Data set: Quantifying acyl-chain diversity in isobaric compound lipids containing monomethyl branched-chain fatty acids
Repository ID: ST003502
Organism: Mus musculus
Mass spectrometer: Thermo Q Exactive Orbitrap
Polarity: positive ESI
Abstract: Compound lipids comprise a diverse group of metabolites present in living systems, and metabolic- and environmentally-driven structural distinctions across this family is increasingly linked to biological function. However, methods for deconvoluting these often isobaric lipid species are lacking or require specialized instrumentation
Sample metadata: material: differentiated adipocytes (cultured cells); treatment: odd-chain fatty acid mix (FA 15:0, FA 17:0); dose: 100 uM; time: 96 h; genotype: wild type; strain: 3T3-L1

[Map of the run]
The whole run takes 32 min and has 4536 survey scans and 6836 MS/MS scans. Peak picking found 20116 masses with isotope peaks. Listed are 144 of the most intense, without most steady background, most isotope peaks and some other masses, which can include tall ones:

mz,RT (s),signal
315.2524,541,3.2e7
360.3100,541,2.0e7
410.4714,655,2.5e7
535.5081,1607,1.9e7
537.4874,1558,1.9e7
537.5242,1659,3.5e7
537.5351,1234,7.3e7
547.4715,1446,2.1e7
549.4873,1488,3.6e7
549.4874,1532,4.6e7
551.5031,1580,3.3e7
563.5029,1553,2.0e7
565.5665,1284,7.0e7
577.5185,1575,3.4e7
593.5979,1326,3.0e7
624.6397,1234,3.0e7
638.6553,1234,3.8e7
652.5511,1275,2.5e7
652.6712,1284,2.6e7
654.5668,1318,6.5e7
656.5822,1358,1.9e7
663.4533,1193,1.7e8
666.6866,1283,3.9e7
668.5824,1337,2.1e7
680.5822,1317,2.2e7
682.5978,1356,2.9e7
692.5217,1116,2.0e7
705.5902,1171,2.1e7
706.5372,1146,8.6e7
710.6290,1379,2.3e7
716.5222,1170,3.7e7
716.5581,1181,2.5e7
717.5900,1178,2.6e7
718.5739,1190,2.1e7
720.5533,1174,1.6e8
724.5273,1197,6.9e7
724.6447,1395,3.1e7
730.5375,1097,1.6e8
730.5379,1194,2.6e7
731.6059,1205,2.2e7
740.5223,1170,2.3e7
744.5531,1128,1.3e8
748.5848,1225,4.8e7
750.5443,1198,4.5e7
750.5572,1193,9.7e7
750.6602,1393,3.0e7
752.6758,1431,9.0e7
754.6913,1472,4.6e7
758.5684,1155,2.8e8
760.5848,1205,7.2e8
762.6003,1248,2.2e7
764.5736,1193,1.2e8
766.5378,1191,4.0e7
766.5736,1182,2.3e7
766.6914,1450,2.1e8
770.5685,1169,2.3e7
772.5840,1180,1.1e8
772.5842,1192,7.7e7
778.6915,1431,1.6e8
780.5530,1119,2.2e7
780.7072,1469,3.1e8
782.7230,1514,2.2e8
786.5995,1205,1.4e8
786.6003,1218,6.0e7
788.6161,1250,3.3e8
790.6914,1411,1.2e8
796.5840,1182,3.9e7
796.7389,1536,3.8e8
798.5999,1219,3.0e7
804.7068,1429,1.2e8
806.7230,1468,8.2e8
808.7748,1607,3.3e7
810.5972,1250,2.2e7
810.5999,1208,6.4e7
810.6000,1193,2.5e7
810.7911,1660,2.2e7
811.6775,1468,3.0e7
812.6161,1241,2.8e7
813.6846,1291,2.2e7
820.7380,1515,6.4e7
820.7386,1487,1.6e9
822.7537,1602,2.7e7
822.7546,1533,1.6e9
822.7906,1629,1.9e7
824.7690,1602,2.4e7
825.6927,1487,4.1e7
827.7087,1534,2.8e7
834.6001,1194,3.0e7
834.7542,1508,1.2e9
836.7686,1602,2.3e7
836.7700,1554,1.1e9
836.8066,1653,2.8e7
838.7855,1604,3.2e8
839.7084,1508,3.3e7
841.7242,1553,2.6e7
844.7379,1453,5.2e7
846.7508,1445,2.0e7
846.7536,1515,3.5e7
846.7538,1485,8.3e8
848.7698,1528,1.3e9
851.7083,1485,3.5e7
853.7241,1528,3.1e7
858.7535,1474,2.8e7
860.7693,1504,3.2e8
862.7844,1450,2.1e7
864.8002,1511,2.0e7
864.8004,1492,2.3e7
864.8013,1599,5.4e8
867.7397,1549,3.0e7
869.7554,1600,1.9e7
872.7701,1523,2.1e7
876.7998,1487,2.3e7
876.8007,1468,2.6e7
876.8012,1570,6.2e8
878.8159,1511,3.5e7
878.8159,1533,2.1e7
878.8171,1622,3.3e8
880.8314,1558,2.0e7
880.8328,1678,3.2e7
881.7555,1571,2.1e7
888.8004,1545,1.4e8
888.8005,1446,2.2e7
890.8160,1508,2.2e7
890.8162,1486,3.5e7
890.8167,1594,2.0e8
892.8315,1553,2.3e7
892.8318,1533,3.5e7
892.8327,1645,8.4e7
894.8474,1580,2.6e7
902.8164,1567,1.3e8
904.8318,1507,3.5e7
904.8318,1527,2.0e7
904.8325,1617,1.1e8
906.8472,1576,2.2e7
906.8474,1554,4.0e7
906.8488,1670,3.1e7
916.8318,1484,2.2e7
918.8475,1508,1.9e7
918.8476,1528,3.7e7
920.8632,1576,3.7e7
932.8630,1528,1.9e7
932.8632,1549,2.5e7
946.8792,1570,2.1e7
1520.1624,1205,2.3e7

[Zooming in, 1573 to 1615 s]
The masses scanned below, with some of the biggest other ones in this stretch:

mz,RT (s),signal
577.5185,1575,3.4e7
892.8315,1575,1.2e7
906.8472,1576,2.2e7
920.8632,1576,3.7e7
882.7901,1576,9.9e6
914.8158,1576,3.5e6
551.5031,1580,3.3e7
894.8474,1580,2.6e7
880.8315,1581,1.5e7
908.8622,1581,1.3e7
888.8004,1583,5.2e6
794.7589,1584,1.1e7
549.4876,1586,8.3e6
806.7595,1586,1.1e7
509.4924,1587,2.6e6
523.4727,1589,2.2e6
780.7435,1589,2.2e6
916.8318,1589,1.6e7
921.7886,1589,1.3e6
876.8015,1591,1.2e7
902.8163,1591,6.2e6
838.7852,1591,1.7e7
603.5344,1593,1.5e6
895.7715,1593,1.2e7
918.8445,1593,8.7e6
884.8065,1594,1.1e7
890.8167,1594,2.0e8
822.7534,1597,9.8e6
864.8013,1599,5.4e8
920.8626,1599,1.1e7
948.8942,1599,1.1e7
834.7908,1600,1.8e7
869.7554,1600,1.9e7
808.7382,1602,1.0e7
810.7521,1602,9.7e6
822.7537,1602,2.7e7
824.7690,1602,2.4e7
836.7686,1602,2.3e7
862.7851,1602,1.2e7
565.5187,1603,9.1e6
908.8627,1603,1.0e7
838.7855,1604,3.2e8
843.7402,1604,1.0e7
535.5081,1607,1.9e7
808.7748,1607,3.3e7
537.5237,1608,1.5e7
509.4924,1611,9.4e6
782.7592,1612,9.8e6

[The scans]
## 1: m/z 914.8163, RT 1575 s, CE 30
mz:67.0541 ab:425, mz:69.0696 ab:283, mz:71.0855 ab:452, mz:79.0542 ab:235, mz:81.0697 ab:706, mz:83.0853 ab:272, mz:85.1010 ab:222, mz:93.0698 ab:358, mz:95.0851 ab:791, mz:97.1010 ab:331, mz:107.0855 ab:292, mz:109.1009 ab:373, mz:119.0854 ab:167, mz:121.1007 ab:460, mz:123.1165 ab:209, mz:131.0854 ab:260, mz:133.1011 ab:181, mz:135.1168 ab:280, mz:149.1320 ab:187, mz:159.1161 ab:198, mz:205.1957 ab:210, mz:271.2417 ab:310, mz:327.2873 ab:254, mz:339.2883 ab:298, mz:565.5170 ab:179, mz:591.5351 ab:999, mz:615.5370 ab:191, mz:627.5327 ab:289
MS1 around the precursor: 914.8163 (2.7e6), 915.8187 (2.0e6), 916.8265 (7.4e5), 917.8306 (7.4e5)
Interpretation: Ion formula probably C58H108NO6+.
Peak assignments: 67.0541 C5H7+; 69.0696 C5H9+; 71.0855 C5H11+; 79.0542 C6H7+; 81.0697 C6H9+; 83.0853 C6H11+; 85.1010 C6H13+; 93.0698 C7H9+; 95.0851 C7H11+; 97.1010 C7H13+; 107.0855 C8H11+; 109.1009 C8H13+; 119.0854 C9H11+; 121.1007 C9H13+; 123.1165 C9H15+; 131.0854 C10H11+; 133.1011 C10H13+; 135.1168 C10H15+; 149.1320 C11H17+; 159.1161 C12H15+; 271.2417 C20H31+; 339.2883 C21H39O3+; 565.5170 C36H69O4+; 591.5351 C38H71O4+; 627.5327 C41H71O4+

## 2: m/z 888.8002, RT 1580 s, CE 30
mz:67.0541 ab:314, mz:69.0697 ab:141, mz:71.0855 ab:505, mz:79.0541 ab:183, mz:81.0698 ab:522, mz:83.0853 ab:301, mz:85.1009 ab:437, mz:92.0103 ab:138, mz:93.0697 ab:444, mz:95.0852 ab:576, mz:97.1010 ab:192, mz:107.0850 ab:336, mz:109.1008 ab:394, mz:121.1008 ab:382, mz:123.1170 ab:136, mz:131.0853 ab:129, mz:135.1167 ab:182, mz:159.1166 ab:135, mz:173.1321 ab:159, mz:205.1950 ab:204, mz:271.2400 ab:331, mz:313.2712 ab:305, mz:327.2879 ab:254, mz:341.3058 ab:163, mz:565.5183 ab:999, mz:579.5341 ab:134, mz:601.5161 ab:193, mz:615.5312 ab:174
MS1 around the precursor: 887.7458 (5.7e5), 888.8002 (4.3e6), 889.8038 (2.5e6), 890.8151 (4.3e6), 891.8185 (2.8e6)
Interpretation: Ion formula probably C56H106NO6+.
Peak assignments: 67.0541 C5H7+; 69.0697 C5H9+; 71.0855 C5H11+; 79.0541 C6H7+; 81.0698 C6H9+; 83.0853 C6H11+; 85.1009 C6H13+; 93.0697 C7H9+; 95.0852 C7H11+; 97.1010 C7H13+; 107.0850 C8H11+; 109.1008 C8H13+; 121.1008 C9H13+; 123.1170 C9H15+; 131.0853 C10H11+; 135.1167 C10H15+; 159.1166 C12H15+; 173.1321 C13H17+; 205.1950 C15H25+; 327.2879 C20H39O3+; 341.3058 C24H39N+•; 565.5183 C36H69O4+; 579.5341 C37H71O4+; 601.5161 C39H69O4+; 615.5312 C40H71O4+

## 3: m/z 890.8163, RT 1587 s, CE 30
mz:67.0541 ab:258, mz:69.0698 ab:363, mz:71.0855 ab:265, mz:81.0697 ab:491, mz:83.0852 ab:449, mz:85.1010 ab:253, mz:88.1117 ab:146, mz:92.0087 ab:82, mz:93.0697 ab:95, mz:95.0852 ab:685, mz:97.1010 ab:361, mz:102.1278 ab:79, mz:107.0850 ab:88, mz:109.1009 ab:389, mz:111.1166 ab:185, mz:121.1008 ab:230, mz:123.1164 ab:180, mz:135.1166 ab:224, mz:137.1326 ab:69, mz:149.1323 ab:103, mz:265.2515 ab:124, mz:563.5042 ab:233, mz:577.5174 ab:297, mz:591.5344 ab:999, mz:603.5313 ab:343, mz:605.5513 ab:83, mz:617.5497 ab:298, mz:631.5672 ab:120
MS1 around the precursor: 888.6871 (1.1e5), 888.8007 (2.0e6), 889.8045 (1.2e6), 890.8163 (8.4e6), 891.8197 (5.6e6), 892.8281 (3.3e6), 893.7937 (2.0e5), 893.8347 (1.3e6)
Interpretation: Composition C56H108NO6+; not identified further. Estimated probability 1.00.
Peak assignments: 67.0541 C5H7+; 69.0698 C5H9+; 71.0855 C5H11+; 81.0697 C6H9+; 83.0852 C6H11+; 85.1010 C6H13+; 93.0697 C7H9+; 95.0852 C7H11+; 97.1010 C7H13+; 107.0850 C8H11+; 109.1009 C8H13+; 111.1166 C8H15+; 121.1008 C9H13+; 123.1164 C9H15+; 135.1166 C10H15+; 137.1326 C10H17+; 149.1323 C11H17+; 265.2515 C18H33O+; 577.5174 C37H69O4+; 591.5344 C38H71O4+; 603.5313 C39H71O4+; 617.5497 C40H73O4+

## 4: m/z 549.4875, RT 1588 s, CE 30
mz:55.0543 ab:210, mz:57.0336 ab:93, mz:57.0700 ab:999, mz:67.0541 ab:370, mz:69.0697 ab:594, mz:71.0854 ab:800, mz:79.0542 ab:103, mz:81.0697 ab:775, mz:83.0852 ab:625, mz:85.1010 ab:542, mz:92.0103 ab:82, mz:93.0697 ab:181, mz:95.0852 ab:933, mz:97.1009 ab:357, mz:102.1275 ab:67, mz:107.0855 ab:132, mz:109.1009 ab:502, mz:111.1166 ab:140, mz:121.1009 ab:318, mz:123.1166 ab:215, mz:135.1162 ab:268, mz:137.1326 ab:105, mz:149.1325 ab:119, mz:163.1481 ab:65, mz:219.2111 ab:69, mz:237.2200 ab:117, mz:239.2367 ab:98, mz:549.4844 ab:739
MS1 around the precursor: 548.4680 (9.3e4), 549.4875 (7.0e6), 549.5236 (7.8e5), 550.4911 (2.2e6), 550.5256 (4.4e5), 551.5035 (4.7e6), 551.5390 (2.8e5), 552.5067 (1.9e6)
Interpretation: Composition C35H65O4+; not identified further. Estimated probability 1.00.
Peak assignments: 55.0543 C4H7+; 57.0336 C3H5O+; 57.0700 C4H9+; 67.0541 C5H7+; 69.0697 C5H9+; 71.0854 C5H11+; 79.0542 C6H7+; 81.0697 C6H9+; 83.0852 C6H11+; 85.1010 C6H13+; 93.0697 C7H9+; 95.0852 C7H11+; 97.1009 C7H13+; 107.0855 C8H11+; 109.1009 C8H13+; 111.1166 C8H15+; 121.1009 C9H13+; 123.1166 C9H15+; 135.1162 C10H15+; 137.1326 C10H17+; 149.1325 C11H17+; 163.1481 C12H19+; 219.2111 C16H27+; 237.2200 C16H29O+; 239.2367 C16H31O+; 549.4844 precursor

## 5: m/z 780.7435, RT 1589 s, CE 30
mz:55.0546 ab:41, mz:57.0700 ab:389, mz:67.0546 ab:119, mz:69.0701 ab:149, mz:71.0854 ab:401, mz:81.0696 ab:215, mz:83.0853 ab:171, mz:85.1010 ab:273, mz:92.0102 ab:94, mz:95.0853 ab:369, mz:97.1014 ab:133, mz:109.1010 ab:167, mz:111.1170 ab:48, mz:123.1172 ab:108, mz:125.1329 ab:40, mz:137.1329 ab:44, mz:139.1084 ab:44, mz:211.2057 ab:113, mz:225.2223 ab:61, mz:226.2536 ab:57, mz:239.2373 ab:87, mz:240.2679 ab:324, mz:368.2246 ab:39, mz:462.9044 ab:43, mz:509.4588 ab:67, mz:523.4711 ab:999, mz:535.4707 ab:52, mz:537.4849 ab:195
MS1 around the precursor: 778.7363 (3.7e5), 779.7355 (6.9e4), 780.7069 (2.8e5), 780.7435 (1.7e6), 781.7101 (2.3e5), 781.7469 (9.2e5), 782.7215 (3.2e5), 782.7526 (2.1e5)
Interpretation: Composition C49H98NO5+; not identified further. Estimated probability 0.94. Likely class: Glycerolipids.
Peak assignments: 55.0546 C4H7+; 57.0700 C4H9+; 67.0546 C5H7+; 69.0701 C5H9+; 71.0854 C5H11+; 81.0696 C6H9+; 83.0853 C6H11+; 85.1010 C6H13+; 95.0853 C7H11+; 97.1014 C7H13+; 109.1010 C8H13+; 111.1170 C8H15+; 123.1172 C9H15+; 137.1329 C10H17+; 211.2057 C14H27O+; 239.2373 C16H31O+; 240.2679 C16H34N+; 523.4711 C33H63O4+; 537.4849 C34H65O4+

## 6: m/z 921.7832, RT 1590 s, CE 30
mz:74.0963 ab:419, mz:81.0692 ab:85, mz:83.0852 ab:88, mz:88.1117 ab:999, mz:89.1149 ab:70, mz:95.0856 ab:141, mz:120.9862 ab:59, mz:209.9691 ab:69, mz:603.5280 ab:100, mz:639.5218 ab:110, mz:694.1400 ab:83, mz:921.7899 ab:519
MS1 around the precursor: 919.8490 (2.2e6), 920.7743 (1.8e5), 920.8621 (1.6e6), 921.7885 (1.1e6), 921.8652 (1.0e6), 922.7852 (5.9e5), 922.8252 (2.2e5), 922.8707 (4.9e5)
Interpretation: By mass alone: 95.0856 C7H11+, 88.1117 C5H14N+, 83.0852 C6H11+, 81.0692 C6H9+, 74.0963 C4H12N+.

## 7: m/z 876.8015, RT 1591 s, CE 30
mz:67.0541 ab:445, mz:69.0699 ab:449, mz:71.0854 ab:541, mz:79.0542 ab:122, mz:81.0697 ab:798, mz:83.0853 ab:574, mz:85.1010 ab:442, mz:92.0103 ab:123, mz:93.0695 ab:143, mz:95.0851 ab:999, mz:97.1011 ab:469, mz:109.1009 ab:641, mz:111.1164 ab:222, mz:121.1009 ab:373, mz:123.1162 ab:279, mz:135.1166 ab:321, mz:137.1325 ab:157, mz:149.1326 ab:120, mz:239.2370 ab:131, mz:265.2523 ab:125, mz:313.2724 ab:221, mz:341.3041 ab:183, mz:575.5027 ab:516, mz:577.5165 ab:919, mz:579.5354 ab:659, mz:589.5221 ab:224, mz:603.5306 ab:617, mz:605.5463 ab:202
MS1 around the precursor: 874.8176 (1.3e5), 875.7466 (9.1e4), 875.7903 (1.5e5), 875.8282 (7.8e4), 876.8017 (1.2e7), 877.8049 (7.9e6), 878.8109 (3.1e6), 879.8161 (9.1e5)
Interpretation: [M+NH4]+ of TG 52:2, C55H102O6 (rule-based lipid annotation).
Peak assignments: 67.0541 C5H7+; 69.0699 C5H9+; 71.0854 C5H11+; 79.0542 C6H7+; 81.0697 C6H9+; 83.0853 C6H11+; 85.1010 C6H13+; 93.0695 C7H9+; 95.0851 C7H11+; 97.1011 C7H13+; 109.1009 C8H13+; 111.1164 C8H15+; 121.1009 C9H13+; 123.1162 C9H15+; 135.1166 C10H15+; 137.1325 C10H17+; 149.1326 C11H17+; 239.2370 C16H31O+; 265.2523 C18H33O+; 313.2724 C19H37O3+; 341.3041 C21H41O3+; 575.5027 C37H67O4+; 577.5165 C37H69O4+; 579.5354 C37H71O4+

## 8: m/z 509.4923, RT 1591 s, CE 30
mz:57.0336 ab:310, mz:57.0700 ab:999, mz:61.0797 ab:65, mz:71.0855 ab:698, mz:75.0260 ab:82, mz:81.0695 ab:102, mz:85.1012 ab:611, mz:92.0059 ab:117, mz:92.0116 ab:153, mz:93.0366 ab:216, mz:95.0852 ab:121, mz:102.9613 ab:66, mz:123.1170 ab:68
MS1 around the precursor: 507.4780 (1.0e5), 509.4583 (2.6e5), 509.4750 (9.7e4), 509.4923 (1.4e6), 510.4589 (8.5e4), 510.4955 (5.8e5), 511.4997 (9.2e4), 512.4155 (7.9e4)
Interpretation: Ion formula probably C33H65O3+. Estimated probability 0.80.
Peak assignments: 57.0336 C3H5O+; 57.0700 C4H9+; 71.0855 C5H11+; 81.0695 C6H9+; 85.1012 C6H13+; 95.0852 C7H11+; 123.1170 C9H15+

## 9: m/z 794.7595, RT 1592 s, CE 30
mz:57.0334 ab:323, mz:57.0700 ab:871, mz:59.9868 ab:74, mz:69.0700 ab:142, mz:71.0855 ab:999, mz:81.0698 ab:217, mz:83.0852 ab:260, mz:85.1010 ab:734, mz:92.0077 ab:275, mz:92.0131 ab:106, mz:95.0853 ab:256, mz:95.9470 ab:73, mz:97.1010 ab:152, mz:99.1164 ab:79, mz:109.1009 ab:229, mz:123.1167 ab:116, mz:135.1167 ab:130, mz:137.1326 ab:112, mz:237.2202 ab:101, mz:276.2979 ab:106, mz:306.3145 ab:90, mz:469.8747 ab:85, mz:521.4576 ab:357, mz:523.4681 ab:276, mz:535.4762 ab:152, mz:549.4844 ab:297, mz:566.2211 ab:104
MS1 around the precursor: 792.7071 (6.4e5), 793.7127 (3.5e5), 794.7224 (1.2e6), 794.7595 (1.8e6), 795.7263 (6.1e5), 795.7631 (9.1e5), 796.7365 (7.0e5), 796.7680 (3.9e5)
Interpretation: Ion C50H100NO5+, likely [M+NH4]+ of C50H96O5; structure open. Estimated probability 0.96.
Peak assignments: 57.0334 C3H5O+; 57.0700 C4H9+; 69.0700 C5H9+; 71.0855 C5H11+; 81.0698 C6H9+; 83.0852 C6H11+; 85.1010 C6H13+; 95.0853 C7H11+; 97.1010 C7H13+; 99.1164 C7H15+; 109.1009 C8H13+; 123.1167 C9H15+; 135.1167 C10H15+; 137.1326 C10H17+; 237.2202 C16H29O+; 306.3145 C21H40N+

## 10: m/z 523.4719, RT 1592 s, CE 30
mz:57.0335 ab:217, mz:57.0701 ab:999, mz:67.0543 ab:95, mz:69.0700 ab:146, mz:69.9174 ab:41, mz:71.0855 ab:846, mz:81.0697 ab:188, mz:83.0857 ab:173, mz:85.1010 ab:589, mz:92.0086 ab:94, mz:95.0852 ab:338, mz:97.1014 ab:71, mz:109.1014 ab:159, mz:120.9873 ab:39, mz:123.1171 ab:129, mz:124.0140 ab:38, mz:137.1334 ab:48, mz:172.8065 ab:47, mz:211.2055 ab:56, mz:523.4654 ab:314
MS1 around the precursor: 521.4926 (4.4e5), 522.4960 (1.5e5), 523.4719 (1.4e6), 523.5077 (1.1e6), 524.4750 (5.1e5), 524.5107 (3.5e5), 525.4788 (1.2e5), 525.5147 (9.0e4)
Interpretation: Comes out with scan 5, whose fragments include this mass, so it may be a piece formed before the scan. From this scan alone: Composition C33H63O4+; not identified further. Estimated probability 1.00. Likely class: Glycerolipids.
Peak assignments: 57.0335 C3H5O+; 57.0701 C4H9+; 67.0543 C5H7+; 69.0700 C5H9+; 71.0855 C5H11+; 81.0697 C6H9+; 83.0857 C6H11+; 85.1010 C6H13+; 95.0852 C7H11+; 97.1014 C7H13+; 109.1014 C8H13+; 123.1171 C9H15+; 211.2055 C14H27O+; 523.4654 precursor

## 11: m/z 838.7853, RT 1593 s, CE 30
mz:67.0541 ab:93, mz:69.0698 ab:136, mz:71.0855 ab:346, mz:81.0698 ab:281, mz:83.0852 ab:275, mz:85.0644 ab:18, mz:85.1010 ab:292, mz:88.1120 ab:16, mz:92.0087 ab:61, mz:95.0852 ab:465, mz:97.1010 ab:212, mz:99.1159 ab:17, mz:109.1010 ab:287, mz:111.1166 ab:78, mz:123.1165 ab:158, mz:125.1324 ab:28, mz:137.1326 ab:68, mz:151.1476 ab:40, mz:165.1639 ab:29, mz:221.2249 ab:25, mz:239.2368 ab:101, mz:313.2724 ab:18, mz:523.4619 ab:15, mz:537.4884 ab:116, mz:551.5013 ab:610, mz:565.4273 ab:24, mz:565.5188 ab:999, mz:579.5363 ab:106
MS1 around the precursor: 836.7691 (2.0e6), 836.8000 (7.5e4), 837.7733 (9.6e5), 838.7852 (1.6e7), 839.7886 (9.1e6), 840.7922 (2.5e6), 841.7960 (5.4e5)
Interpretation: triacylglycerol; TG 49:0; C52H100O6; [M+NH4]+.
Peak assignments: 67.0541 C5H7+; 69.0698 C5H9+; 71.0855 C5H11+; 81.0698 C6H9+; 83.0852 C6H11+; 85.1010 C6H13+; 95.0852 C7H11+; 97.1010 C7H13+; 109.1010 C8H13+; 111.1166 C8H15+; 123.1165 C9H15+; 137.1326 C10H17+; 239.2368 C16H31O+; 537.4884 C34H65O4+; 551.5013 C35H67O4+; 565.5188 C36H69O4+

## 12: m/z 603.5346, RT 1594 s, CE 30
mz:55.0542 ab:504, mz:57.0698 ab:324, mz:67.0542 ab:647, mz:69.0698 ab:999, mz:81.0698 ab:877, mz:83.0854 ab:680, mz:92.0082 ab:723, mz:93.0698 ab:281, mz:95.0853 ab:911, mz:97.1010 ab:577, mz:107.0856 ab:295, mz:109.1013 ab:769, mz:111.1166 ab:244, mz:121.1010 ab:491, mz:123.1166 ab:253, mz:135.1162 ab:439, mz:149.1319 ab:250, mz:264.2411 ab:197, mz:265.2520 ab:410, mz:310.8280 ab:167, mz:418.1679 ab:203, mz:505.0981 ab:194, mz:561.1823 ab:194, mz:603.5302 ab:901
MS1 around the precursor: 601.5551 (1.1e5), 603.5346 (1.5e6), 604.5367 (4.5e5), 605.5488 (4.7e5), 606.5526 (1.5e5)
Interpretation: Ion C39H71O4+, likely [M+H-H2O]+ of C39H72O5; structure open. Estimated probability 0.92.
Peak assignments: 55.0542 C4H7+; 57.0698 C4H9+; 67.0542 C5H7+; 69.0698 C5H9+; 81.0698 C6H9+; 83.0854 C6H11+; 93.0698 C7H9+; 95.0853 C7H11+; 97.1010 C7H13+; 107.0856 C8H11+; 109.1013 C8H13+; 111.1166 C8H15+; 121.1010 C9H13+; 123.1166 C9H15+; 135.1162 C10H15+; 149.1319 C11H17+; 265.2520 C18H33O+; 603.5302 precursor

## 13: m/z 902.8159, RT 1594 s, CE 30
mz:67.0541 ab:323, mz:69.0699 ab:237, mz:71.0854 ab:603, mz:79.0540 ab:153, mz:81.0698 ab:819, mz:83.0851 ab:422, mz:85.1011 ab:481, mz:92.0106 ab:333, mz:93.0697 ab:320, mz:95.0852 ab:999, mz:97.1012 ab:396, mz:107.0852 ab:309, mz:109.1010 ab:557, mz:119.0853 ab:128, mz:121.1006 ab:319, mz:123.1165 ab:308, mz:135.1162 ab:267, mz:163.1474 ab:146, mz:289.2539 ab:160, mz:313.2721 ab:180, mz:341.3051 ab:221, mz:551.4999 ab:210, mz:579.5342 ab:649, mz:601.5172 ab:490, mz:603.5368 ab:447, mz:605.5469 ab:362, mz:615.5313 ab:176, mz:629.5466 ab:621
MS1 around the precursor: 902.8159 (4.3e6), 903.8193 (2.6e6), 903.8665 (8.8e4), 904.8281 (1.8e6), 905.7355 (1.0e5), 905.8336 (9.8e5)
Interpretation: Level 3: TG 54:3 | C57H104O6 | [M+NH4]+.
Peak assignments: 67.0541 C5H7+; 69.0699 C5H9+; 71.0854 C5H11+; 79.0540 C6H7+; 81.0698 C6H9+; 83.0851 C6H11+; 85.1011 C6H13+; 93.0697 C7H9+; 95.0852 C7H11+; 97.1012 C7H13+; 107.0852 C8H11+; 109.1010 C8H13+; 119.0853 C9H11+; 121.1006 C9H13+; 123.1165 C9H15+; 135.1162 C10H15+; 163.1474 C12H19+; 313.2721 C19H37O3+; 341.3051 C21H41O3+; 579.5342 C37H71O4+; 601.5172 C39H69O4+; 605.5469 C39H73O4+; 615.5313 C40H71O4+

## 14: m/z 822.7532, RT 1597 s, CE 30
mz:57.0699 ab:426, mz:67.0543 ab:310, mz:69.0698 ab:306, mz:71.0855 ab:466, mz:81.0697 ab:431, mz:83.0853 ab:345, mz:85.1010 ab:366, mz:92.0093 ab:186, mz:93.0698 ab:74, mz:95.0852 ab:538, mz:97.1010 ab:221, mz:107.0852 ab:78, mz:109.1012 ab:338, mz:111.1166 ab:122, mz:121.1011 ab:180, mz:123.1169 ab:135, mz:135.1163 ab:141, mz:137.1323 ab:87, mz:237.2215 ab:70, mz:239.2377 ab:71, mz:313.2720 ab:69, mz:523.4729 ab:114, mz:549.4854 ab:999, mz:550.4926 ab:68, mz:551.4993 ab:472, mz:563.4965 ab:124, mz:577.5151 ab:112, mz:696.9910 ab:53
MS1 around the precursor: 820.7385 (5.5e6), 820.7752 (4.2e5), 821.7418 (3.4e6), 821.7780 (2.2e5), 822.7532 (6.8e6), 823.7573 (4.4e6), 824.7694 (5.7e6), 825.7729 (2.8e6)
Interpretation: Lipid: TG 48:1 (C51H96O6, [M+NH4]+). Only the total of carbons and double bonds is known.
Peak assignments: 57.0699 C4H9+; 67.0543 C5H7+; 69.0698 C5H9+; 71.0855 C5H11+; 81.0697 C6H9+; 83.0853 C6H11+; 85.1010 C6H13+; 93.0698 C7H9+; 95.0852 C7H11+; 97.1010 C7H13+; 107.0852 C8H11+; 109.1012 C8H13+; 111.1166 C8H15+; 121.1011 C9H13+; 123.1169 C9H15+; 135.1163 C10H15+; 137.1323 C10H17+; 237.2215 C16H29O+; 313.2720 C19H37O3+; 549.4854 C35H65O4+

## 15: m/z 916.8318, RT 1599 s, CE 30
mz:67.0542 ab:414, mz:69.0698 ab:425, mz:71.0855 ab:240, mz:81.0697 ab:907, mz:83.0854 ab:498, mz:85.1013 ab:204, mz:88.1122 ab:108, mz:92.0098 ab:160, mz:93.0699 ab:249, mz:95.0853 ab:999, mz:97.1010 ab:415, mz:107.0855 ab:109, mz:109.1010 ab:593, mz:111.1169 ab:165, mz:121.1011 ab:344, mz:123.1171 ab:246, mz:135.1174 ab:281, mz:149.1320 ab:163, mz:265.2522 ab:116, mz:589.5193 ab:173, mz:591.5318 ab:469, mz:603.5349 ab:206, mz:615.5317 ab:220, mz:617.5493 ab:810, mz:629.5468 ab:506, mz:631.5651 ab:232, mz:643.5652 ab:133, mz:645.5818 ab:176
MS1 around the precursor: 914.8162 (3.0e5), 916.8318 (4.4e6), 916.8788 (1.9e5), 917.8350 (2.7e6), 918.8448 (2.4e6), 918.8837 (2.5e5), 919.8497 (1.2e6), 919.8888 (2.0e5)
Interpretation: Composition C58H110NO6+; not identified further. Estimated probability 1.00. Likely class: Glycerolipids.
Peak assignments: 67.0542 C5H7+; 69.0698 C5H9+; 71.0855 C5H11+; 81.0697 C6H9+; 83.0854 C6H11+; 85.1013 C6H13+; 93.0699 C7H9+; 95.0853 C7H11+; 97.1010 C7H13+; 107.0855 C8H11+; 109.1010 C8H13+; 111.1169 C8H15+; 121.1011 C9H13+; 123.1171 C9H15+; 135.1174 C10H15+; 149.1320 C11H17+; 265.2522 C18H33O+; 589.5193 C38H69O4+; 591.5318 C38H71O4+; 603.5349 C39H71O4+; 615.5317 C40H71O4+; 617.5493 C40H73O4+; 629.5468 C41H73O4+; 631.5651 C41H75O4+; 643.5652 C42H75O4+; 645.5818 C42H77O4+

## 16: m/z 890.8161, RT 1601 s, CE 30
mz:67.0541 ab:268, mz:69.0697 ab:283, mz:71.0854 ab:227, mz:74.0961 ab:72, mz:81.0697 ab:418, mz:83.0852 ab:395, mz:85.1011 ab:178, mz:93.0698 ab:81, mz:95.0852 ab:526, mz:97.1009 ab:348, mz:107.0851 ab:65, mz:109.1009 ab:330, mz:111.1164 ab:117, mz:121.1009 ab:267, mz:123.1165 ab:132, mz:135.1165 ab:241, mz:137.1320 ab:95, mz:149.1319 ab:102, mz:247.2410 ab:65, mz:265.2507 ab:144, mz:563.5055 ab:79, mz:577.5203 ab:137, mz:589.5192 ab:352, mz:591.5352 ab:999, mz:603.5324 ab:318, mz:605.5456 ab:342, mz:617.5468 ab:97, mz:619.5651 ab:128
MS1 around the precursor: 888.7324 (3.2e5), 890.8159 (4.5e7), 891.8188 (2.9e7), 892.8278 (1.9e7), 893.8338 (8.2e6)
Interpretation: [M+NH4]+ of TG 53:2, C56H104O6 (rule-based lipid annotation).
Peak assignments: 67.0541 C5H7+; 69.0697 C5H9+; 71.0854 C5H11+; 74.0961 C4H12N+; 81.0697 C6H9+; 83.0852 C6H11+; 85.1011 C6H13+; 93.0698 C7H9+; 95.0852 C7H11+; 97.1009 C7H13+; 107.0851 C8H11+; 109.1009 C8H13+; 111.1164 C8H15+; 121.1009 C9H13+; 123.1165 C9H15+; 135.1165 C10H15+; 137.1320 C10H17+; 149.1319 C11H17+; 247.2410 C18H31+; 589.5192 C38H69O4+; 591.5352 C38H71O4+; 603.5324 C39H71O4+; 617.5468 C40H73O4+; 619.5651 C40H75O4+

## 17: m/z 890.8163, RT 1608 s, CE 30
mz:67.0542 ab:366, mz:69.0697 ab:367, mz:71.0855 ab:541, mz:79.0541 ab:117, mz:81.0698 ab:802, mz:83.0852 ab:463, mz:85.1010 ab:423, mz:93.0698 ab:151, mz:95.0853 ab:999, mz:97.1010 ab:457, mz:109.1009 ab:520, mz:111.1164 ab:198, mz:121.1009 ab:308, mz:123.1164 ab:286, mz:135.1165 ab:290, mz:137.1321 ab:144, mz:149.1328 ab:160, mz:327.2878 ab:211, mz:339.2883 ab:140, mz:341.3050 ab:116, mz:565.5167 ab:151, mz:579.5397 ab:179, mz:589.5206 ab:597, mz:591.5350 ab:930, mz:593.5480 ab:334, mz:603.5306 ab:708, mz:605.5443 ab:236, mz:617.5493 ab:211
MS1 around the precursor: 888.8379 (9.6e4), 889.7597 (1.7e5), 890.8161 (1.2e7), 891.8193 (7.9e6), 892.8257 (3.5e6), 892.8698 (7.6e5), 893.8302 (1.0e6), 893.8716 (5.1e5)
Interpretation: Level 3: TG 53:2 | C56H104O6 | [M+NH4]+. Only the total of carbons and double bonds is known.
Peak assignments: 67.0542 C5H7+; 69.0697 C5H9+; 71.0855 C5H11+; 79.0541 C6H7+; 81.0698 C6H9+; 83.0852 C6H11+; 85.1010 C6H13+; 93.0698 C7H9+; 95.0853 C7H11+; 97.1010 C7H13+; 109.1009 C8H13+; 111.1164 C8H15+; 121.1009 C9H13+; 123.1164 C9H15+; 135.1165 C10H15+; 137.1321 C10H17+; 149.1328 C11H17+; 327.2878 C20H39O3+; 339.2883 C21H39O3+; 341.3050 C21H41O3+; 565.5167 C36H69O4+; 591.5350 C38H71O4+; 593.5480 C38H73O4+; 617.5493 C40H73O4+

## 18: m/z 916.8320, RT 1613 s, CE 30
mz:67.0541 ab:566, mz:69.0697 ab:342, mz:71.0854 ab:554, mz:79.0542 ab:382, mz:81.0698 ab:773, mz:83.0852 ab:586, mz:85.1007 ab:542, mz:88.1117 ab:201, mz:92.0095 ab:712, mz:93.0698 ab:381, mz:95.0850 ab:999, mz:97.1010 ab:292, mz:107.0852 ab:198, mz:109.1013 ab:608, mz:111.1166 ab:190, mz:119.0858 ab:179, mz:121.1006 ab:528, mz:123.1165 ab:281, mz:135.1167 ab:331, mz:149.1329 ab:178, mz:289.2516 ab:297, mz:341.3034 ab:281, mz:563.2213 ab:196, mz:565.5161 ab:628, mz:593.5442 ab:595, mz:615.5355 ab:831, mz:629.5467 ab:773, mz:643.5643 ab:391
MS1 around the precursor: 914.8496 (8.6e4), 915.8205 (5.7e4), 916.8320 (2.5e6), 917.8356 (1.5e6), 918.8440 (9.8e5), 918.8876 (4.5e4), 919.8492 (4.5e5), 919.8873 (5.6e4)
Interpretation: Composition C58H110NO6+; not identified further. Estimated probability 0.97.
Peak assignments: 67.0541 C5H7+; 69.0697 C5H9+; 71.0854 C5H11+; 79.0542 C6H7+; 81.0698 C6H9+; 83.0852 C6H11+; 85.1007 C6H13+; 93.0698 C7H9+; 95.0850 C7H11+; 97.1010 C7H13+; 107.0852 C8H11+; 109.1013 C8H13+; 111.1166 C8H15+; 119.0858 C9H11+; 121.1006 C9H13+; 123.1165 C9H15+; 135.1167 C10H15+; 149.1329 C11H17+; 289.2516 C20H33O+; 341.3034 C21H41O3+; 565.5161 C36H69O4+; 615.5355 C40H71O4+; 629.5467 C41H73O4+; 643.5643 C42H75O4+

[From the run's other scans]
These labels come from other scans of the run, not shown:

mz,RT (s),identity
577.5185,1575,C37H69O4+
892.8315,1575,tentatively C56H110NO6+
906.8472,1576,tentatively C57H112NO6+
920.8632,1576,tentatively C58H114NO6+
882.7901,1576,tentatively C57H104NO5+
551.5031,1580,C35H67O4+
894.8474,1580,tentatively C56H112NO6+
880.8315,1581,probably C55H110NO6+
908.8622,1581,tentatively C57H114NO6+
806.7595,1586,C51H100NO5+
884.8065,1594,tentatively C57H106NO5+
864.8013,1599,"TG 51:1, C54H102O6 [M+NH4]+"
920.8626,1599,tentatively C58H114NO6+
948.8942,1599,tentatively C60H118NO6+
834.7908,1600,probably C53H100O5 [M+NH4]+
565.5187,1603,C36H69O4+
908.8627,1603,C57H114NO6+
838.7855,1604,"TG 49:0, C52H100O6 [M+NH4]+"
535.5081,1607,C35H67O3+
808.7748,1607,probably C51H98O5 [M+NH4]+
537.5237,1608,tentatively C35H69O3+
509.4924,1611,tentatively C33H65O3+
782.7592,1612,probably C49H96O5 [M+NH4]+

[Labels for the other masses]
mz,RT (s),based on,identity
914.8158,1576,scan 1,tentatively C58H108NO6+
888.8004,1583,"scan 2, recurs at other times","tentatively C56H106NO6+ (perhaps background, or a peak's tail)"
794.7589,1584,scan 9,probably C50H96O5 [M+NH4]+
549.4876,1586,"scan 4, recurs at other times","C35H65O4+ (perhaps background, or a peak's tail)"
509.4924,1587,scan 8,tentatively C33H65O3+
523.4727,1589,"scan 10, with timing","C33H63O4+, probably an in-source fragment of the molecule that gives 780.7435 (C49H98NO5+)"
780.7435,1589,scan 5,C49H98NO5+
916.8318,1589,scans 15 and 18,C58H110NO6+
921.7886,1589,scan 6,unassigned
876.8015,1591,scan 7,"TG 52:2, C55H102O6 [M+NH4]+"
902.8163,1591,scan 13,"TG 54:3, C57H104O6 [M+NH4]+"
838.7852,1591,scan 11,"TG 49:0, C52H100O6 [M+NH4]+"
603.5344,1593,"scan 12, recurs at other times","probably C39H72O5 [M+H-H2O]+ (perhaps background, or a peak's tail)"
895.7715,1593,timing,probably [M+Na]+ of the molecule that gives 890.8167 (TG 53:2)
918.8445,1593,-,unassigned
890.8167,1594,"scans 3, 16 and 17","TG 53:2, C56H104O6 [M+NH4]+"
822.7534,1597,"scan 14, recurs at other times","TG 48:1, C51H96O6 [M+NH4]+ (perhaps background, or a peak's tail)"
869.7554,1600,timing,probably [M+Na]+ of the molecule that gives 864.8013 (TG 51:1)
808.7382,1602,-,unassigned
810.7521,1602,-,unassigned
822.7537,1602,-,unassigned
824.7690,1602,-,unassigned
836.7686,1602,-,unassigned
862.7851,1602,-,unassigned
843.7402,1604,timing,probably [M+Na]+ of the molecule that gives 838.7855 (TG 49:0)

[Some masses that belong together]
- At 1594 s, 2 masses probably come from one molecule, TG 53:2 (C56H104O6): 890.8167 [M+NH4]+ and 895.7715 [M+Na]+.
- At 1599 s, 2 masses probably come from one molecule, TG 51:1 (C54H102O6): 864.8013 [M+NH4]+ and 869.7554 [M+Na]+.
- At 1604 s, 2 masses probably come from one molecule, TG 49:0 (C52H100O6): 838.7855 [M+NH4]+ and 843.7402 [M+Na]+.